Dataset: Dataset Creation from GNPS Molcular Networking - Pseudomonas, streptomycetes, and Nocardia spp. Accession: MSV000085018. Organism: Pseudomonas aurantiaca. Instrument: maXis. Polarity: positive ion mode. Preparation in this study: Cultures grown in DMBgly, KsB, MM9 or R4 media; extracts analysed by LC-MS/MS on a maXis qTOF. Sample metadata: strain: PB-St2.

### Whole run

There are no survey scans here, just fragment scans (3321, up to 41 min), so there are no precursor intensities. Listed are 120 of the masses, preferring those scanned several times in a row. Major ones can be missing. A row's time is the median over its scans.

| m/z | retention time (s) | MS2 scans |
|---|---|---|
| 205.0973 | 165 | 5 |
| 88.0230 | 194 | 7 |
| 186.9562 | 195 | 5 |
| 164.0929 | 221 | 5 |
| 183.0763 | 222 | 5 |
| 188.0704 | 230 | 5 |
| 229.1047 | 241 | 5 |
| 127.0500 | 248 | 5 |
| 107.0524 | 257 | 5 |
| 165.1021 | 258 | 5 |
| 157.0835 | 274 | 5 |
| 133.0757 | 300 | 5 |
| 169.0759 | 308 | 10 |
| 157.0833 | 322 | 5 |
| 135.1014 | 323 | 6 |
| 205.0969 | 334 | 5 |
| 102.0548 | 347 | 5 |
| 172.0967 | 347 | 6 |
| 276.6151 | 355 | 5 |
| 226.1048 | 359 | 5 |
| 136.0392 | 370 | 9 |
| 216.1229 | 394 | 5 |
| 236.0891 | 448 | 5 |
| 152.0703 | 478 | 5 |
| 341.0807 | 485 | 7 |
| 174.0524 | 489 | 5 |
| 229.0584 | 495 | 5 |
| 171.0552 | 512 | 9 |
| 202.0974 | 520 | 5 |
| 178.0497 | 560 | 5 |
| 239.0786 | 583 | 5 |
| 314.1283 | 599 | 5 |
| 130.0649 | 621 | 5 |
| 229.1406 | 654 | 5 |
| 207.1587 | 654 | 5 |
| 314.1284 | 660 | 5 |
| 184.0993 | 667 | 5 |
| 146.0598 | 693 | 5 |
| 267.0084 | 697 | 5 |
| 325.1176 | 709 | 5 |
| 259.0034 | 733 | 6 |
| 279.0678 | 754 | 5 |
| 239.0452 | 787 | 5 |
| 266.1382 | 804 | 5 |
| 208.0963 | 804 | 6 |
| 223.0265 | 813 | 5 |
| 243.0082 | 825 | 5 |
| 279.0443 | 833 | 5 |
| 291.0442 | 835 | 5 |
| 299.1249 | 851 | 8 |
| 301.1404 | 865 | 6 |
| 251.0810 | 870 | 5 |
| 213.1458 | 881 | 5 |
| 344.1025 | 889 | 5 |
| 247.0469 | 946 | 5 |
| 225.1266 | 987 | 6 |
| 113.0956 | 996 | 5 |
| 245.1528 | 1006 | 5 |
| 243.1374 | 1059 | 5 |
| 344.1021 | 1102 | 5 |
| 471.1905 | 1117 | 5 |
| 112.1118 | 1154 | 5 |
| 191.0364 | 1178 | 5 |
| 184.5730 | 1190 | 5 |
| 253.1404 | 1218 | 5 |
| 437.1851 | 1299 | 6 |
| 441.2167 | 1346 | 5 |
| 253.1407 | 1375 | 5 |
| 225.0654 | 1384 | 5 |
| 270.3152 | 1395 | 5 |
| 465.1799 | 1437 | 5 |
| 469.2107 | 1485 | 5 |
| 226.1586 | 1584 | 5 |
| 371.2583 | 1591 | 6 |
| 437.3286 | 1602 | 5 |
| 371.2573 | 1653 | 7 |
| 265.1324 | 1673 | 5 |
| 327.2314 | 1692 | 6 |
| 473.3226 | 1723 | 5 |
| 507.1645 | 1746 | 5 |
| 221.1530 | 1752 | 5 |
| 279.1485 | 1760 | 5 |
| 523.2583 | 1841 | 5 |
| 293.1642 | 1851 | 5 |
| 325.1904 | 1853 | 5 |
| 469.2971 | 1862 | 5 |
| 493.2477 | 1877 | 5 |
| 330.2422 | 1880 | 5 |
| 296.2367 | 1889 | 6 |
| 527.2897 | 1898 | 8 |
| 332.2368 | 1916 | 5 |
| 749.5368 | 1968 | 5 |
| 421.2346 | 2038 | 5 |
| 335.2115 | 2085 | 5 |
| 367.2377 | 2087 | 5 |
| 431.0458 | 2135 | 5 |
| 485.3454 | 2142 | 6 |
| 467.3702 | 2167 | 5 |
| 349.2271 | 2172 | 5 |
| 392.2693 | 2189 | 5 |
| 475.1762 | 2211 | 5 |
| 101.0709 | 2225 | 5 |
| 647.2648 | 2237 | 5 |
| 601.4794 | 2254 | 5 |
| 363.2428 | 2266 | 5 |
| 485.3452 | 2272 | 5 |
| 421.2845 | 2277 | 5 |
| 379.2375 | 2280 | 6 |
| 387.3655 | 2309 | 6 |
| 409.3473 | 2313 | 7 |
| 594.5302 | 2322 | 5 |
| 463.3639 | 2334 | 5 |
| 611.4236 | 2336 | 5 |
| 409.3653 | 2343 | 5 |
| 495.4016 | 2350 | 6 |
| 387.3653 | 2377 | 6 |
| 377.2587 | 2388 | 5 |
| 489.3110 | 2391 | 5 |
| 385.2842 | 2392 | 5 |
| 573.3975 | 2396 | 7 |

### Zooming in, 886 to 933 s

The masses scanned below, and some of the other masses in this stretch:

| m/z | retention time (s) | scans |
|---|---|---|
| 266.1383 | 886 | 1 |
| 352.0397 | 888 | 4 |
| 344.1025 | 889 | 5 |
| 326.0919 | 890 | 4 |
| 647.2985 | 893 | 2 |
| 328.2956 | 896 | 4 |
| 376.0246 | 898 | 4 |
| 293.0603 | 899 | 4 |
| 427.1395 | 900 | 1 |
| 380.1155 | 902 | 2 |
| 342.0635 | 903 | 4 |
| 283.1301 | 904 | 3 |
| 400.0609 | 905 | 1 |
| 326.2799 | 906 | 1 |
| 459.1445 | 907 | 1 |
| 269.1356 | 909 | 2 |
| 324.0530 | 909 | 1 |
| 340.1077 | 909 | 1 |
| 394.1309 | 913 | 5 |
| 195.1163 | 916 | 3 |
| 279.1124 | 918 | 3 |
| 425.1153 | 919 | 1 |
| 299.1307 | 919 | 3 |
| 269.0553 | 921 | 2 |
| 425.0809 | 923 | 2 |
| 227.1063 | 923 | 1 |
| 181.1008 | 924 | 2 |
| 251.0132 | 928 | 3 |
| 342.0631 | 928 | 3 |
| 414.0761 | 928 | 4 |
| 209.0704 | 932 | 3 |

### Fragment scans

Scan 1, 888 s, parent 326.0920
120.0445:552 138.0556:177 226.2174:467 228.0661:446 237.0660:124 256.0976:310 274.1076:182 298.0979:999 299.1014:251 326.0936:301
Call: Ion C20H12N3O2+, likely [M+H]+ of C20H11N3O2; structure open.

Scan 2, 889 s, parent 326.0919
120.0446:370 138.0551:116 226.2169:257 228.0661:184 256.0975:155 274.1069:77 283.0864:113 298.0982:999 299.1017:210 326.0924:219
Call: Ion C20H12N3O2+, likely [M+H]+ of C20H11N3O2; structure open.

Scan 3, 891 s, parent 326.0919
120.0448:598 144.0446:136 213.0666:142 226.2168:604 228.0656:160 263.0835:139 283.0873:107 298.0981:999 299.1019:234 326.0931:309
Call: Ion C20H12N3O2+, likely [M+H]+ of C20H11N3O2; structure open.

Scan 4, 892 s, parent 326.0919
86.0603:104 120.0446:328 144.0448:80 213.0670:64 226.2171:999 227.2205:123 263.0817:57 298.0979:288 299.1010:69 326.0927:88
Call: Ion C20H12N3O2+, likely [M+H]+ of C20H11N3O2; structure open. Some main peaks are unassigned, so the spectrum may be mixed.

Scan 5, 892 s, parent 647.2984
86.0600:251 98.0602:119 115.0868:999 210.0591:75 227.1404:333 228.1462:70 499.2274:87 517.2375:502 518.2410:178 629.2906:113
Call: Formula candidates: C33H47N2O9S+ 0.16. Precursor loses H2O to 629.2906. Low-mass fragments fit 115.0868 C5H11N2O+, 86.0600 C4H8NO+.

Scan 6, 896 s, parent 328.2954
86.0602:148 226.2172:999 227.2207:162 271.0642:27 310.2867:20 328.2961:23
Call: Ion C18H38N3O2+, likely [M+H]+ of C18H37N3O2; structure open. (p = 0.89).
Fragment ions: 86.0602 C4H8NO+; 226.2172 C14H28NO+ loss of C4H10N2O; 328.2961 C18H38N3O2+ precursor
Ranked candidates for C18H37N3O2 [M+H]+: 0.20 CCCCCCCCCCCC(=O)NCCNCCNC(C)=O (in silico); 0.80 not listed

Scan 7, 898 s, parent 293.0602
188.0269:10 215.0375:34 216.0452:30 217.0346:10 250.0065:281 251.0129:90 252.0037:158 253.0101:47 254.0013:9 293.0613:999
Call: Ion C15H15Cl2N2+, likely [M+H]+ of C15H14Cl2N2; structure open. (p = 0.82).
Fragment ions: 215.0375 C12H8ClN2+ loss of C3H7Cl; 216.0452 C12H9ClN2+•; 250.0065 C12H8Cl2N2+•; 251.0129 C12H9Cl2N2+ loss of C3H6; 293.0613 C15H15Cl2N2+ precursor

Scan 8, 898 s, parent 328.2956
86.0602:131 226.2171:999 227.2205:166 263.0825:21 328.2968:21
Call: Ion C18H38N3O2+, likely [M+H]+ of C18H37N3O2; structure open. (p = 0.89).
Fragment ions: 86.0602 C4H8NO+; 226.2171 C14H28NO+ loss of C4H10N2O; 328.2968 C18H38N3O2+ precursor
Ranked candidates for C18H37N3O2 [M+H]+: 0.20 CCCCCCCCCCCC(=O)NCCNCCNC(C)=O (in silico); 0.80 not listed

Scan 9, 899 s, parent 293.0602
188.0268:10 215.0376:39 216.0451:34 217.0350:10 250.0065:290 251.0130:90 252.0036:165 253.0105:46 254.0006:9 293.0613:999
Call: Ion C15H15Cl2N2+, likely [M+H]+ of C15H14Cl2N2; structure open. (p = 0.82).
Fragment ions: 215.0376 C12H8ClN2+ loss of C3H7Cl; 216.0451 C12H9ClN2+•; 250.0065 C12H8Cl2N2+•; 251.0130 C12H9Cl2N2+ loss of C3H6; 293.0613 C15H15Cl2N2+ precursor

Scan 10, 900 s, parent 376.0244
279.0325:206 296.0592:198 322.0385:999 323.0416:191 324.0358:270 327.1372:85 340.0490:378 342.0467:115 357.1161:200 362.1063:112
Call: Ion C17H12Cl2N3O3+, likely [M+H]+ of C17H11Cl2N3O3; structure open. (p = 0.97).
Fragment ions: 279.0325 C16H8ClN2O+ loss of CH4ClNO2; 296.0592 C16H11ClN3O+ loss of CHClO2; 322.0385 C17H9ClN3O2+; 340.0490 C17H11ClN3O3+ loss of HCl

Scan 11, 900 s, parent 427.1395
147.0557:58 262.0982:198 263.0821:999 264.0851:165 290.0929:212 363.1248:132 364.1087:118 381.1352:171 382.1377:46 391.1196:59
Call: Ion C24H19N4O4+, likely [M+H]+ of C24H18N4O4; structure open. (p = 0.72).
Fragment ions: 147.0557 C8H7N2O+; 262.0982 C16H12N3O+ loss of C8H7NO3; 263.0821 C16H11N2O2+ loss of C8H8N2O2; 290.0929 C17H12N3O2+ loss of C7H7NO2; 363.1248 C23H15N4O+ loss of CH2O2 + H2O; 364.1087 C23H14N3O2+ loss of CH5NO2; 381.1352 C23H17N4O2+ loss of CH2O2; 391.1196 C24H15N4O2+ loss of 2 H2O
Ranked candidates for C24H18N4O4 [M+H]+: 0.17 NC(=O)c1ccc(NC(=O)CN2C(=O)c3ccccc3N3C(=O)c4ccccc4C23)cc1; 0.83 not listed

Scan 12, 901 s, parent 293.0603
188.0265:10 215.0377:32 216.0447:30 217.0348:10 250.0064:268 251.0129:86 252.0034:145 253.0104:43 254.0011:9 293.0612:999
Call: Ion C15H15Cl2N2+, likely [M+H]+ of C15H14Cl2N2; structure open. (p = 0.82).
Fragment ions: 215.0377 C12H8ClN2+ loss of C3H7Cl; 216.0447 C12H9ClN2+•; 250.0064 C12H8Cl2N2+•; 251.0129 C12H9Cl2N2+ loss of C3H6; 293.0612 C15H15Cl2N2+ precursor

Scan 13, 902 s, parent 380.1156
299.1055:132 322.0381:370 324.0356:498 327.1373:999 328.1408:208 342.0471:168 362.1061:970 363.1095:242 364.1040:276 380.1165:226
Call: Ion C21H19ClN3O2+, likely [M+H]+ of C21H18ClN3O2; structure open. (p = 0.79).
Fragment ions: 322.0381 C17H9ClN3O2+ loss of C4H10; 327.1373 C21H17N3O+•; 362.1061 C21H17ClN3O+ loss of H2O; 380.1165 C21H19ClN3O2+ precursor

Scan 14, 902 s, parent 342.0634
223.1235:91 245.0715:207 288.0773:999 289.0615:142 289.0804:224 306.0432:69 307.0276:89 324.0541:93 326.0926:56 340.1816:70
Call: Ion C17H13ClN3O3+, likely [M+H]+ of C17H12ClN3O3; structure open. (p = 0.97).
Fragment ions: 245.0715 C16H9N2O+ loss of CH4ClNO2; 288.0773 C17H10N3O2+; 289.0615 C14H12ClN3O2+•; 306.0432 C17H9ClN3O+ loss of 2 H2O; 307.0276 C17H8ClN2O2+ loss of H2O + NH3; 324.0541 C17H11ClN3O2+ loss of H2O

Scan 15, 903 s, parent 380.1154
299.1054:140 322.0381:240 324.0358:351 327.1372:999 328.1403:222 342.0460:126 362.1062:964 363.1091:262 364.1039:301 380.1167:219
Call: Ion C21H19ClN3O2+, likely [M+H]+ of C21H18ClN3O2; structure open. (p = 0.79).
Fragment ions: 322.0381 C17H9ClN3O2+ loss of C4H10; 327.1372 C21H17N3O+•; 362.1062 C21H17ClN3O+ loss of H2O; 380.1167 C21H19ClN3O2+ precursor

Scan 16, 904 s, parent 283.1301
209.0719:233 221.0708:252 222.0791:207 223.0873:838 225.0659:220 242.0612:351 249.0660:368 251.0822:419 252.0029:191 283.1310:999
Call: Not annotated.

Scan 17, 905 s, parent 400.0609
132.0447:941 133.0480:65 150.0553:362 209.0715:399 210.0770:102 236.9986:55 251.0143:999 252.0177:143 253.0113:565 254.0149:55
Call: Formula candidates: C14H14N3O11+ 0.42.

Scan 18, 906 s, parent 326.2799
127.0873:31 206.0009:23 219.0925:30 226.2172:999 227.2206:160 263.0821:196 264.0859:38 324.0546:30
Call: Ion C18H36N3O2+, likely [M+H]+ of C18H35N3O2; structure open. (p = 0.97).
Fragment ions: 226.2172 C14H28NO+ loss of C4H8N2O
Ranked candidates for C18H35N3O2 [M+H]+: 0.53 N-[2-(3-oxopiperazin-1-yl)ethyl]dodecanamide, CCCCCCCCCCCC(=O)NCCN1CCNC(=O)C1; 0.47 not listed

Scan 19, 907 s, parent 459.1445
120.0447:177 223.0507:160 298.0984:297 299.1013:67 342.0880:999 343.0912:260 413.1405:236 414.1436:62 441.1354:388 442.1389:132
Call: Formula candidates: C19H27N2O9S+ 0.09. Precursor loses H2O to 441.1354, CH2O2 to 413.1405.

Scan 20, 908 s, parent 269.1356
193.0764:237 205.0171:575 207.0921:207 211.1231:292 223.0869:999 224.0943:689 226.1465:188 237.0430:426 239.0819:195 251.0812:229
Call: Probably not a sample metabolite as such: calcium adduct ion, CaC12H25N2S+. (p = 0.62)

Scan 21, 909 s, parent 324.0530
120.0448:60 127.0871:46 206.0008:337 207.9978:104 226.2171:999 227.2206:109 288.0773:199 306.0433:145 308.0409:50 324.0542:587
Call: The ion is C17H11ClN3O2+. This ion alone may not settle the call.

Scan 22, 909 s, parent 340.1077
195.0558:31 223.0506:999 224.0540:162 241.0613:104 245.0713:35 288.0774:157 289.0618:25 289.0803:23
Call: Not annotated.

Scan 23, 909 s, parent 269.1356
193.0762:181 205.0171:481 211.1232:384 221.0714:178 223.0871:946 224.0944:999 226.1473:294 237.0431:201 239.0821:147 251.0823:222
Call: Probably not a sample metabolite as such: calcium adduct ion, CaC12H25N2S+. (p = 0.62)

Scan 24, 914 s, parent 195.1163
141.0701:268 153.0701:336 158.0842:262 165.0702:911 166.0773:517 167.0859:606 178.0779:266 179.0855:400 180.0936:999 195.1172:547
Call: The ion is C15H15+. (p = 1.00).
Fragment ions: 141.0701 C11H9+ loss of C4H6; 153.0701 C12H9+ loss of C3H6; 165.0702 C13H9+ loss of C2H6; 166.0773 C13H10+•; 167.0859 C13H11+ loss of C2H4; 179.0855 C14H11+ loss of CH4; 180.0936 C14H12+•; 195.1172 C15H15+ precursor

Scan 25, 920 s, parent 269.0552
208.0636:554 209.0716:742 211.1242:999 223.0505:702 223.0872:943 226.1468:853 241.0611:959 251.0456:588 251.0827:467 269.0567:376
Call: Ion C14H9N2O4+, likely [M+H]+ of C14H8N2O4; structure open. Some main peaks are unassigned, so the spectrum may be mixed.

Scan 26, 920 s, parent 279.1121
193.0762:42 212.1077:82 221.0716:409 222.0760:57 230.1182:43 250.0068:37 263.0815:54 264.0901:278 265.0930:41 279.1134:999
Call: Ion C17H15N2O2+, likely [M+H]+ of C17H14N2O2; structure open. (p = 0.94).
Fragment ions: 193.0762 C13H9N2+ loss of C4H6O2; 212.1077 C14H14NO+ loss of C3HNO; 221.0716 C14H9N2O+ loss of C3H6O; 263.0815 C16H11N2O2+ loss of CH4; 264.0901 C16H12N2O2+•; 279.1134 C17H15N2O2+ precursor

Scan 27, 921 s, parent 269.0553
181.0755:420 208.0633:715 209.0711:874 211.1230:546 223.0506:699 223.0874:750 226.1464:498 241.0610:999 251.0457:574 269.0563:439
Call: Ion C14H9N2O4+, likely [M+H]+ of C14H8N2O4; structure open.

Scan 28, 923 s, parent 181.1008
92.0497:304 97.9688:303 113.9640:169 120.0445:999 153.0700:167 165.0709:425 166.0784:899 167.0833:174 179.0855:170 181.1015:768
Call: The ion is C14H13+.

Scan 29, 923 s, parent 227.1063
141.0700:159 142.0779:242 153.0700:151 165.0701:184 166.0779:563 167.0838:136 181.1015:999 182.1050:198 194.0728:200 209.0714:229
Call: The ion is C15H15O2+. (p = 1.00).
Fragment ions: 141.0700 C11H9+ loss of C4H6O2; 142.0779 C11H10+•; 153.0700 C12H9+ loss of C3H6O2; 165.0701 C13H9+ loss of C2H6O2; 166.0779 C13H10+•; 181.1015 C14H13+ loss of CH2O2; 194.0728 C14H10O+•

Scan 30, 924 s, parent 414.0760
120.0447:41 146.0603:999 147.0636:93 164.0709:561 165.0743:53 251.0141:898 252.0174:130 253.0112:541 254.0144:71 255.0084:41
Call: Formula candidates: C16H17FN3O7S+ 0.34; C15H16N3O11+ 0.13.

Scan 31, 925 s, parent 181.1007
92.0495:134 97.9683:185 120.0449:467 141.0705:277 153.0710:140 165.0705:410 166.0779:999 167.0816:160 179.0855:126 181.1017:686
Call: The ion is C14H13+. (p = 1.00).
Fragment ions: 141.0705 C11H9+ loss of C3H4; 153.0710 C12H9+ loss of C2H4; 165.0705 C13H9+ loss of CH4; 166.0779 C13H10+•; 181.1017 C14H13+ precursor

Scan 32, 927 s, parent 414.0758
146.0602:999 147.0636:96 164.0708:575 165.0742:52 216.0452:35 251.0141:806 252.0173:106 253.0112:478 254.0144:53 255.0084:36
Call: Formula candidates: C16H17FN3O7S+ 0.34; C15H16N3O11+ 0.11.

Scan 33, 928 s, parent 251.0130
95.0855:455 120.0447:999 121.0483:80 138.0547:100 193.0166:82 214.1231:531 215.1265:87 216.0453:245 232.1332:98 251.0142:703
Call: No confident match or formula.

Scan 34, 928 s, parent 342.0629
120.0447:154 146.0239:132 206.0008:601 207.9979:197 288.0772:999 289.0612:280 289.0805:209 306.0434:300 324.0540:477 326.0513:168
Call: Ion C17H13ClN3O3+, likely [M+H]+ of C17H12ClN3O3; structure open. (p = 0.96).
Fragment ions: 120.0447 C7H6NO+; 206.0008 C10H5ClNO2+ loss of C7H8N2O; 288.0772 C17H10N3O2+; 289.0612 C14H12ClN3O2+•; 306.0434 C17H9ClN3O+ loss of 2 H2O; 324.0540 C17H11ClN3O2+ loss of H2O

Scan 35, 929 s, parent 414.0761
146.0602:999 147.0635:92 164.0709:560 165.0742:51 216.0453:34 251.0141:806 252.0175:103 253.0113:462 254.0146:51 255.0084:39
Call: Formula candidates: C16H17FN3O7S+ 0.38; C15H16N3O11+ 0.19.

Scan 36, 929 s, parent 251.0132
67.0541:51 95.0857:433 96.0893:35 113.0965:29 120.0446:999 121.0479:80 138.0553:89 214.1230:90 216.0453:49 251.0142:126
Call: No annotation.

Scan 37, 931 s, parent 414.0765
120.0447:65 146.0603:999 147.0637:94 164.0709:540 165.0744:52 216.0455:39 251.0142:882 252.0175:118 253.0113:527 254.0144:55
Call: Formula candidates: C15H16N3O11+ 0.36; C16H17FN3O7S+ 0.26.

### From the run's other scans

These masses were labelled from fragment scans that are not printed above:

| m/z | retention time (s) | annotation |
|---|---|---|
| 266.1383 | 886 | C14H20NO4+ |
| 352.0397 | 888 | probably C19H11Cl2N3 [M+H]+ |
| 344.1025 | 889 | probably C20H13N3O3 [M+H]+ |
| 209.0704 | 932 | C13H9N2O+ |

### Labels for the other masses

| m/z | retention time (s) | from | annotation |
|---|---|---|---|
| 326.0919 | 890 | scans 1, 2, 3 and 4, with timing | probably [M+H-H2O]+ of the molecule that gives 344.1025 (C20H13N3O3) |
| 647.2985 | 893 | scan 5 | unknown |
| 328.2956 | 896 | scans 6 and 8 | probably C18H37N3O2 [M+H]+ |
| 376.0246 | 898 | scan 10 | probably C17H11Cl2N3O3 [M+H]+ |
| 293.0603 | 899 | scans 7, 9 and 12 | probably C15H14Cl2N2 [M+H]+ |
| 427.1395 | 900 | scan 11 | probably C24H18N4O4 [M+H]+ |
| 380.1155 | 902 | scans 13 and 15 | probably C21H18ClN3O2 [M+H]+ |
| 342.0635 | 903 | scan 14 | probably C17H12ClN3O3 [M+H]+ |
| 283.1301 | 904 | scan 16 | unknown |
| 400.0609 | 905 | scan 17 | unknown |
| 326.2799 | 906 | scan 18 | probably C18H35N3O2 [M+H]+ |
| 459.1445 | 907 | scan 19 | unknown |
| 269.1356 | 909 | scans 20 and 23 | probably a calcium adduct ion |
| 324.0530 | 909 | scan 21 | probably C17H11ClN3O2+ |
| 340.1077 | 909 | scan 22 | unknown |
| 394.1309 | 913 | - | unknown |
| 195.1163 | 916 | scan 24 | C15H15+ |
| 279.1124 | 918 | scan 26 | probably C17H14N2O2 [M+H]+ |
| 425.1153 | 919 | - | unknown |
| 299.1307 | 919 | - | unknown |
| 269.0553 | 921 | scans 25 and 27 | probably C14H8N2O4 [M+H]+ (the spectrum may be mixed) |
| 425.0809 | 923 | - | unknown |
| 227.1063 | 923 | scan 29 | C15H15O2+ |
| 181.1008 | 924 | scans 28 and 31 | probably C14H13+ |
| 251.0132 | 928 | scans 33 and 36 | unknown |
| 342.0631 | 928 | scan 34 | probably C17H12ClN3O3 [M+H]+ |
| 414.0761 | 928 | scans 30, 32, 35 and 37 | unknown |

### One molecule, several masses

- At 889 s, 2 masses probably come from one molecule, C20H13N3O3: 344.1025 [M+H]+ and 326.0919 [M+H-H2O]+.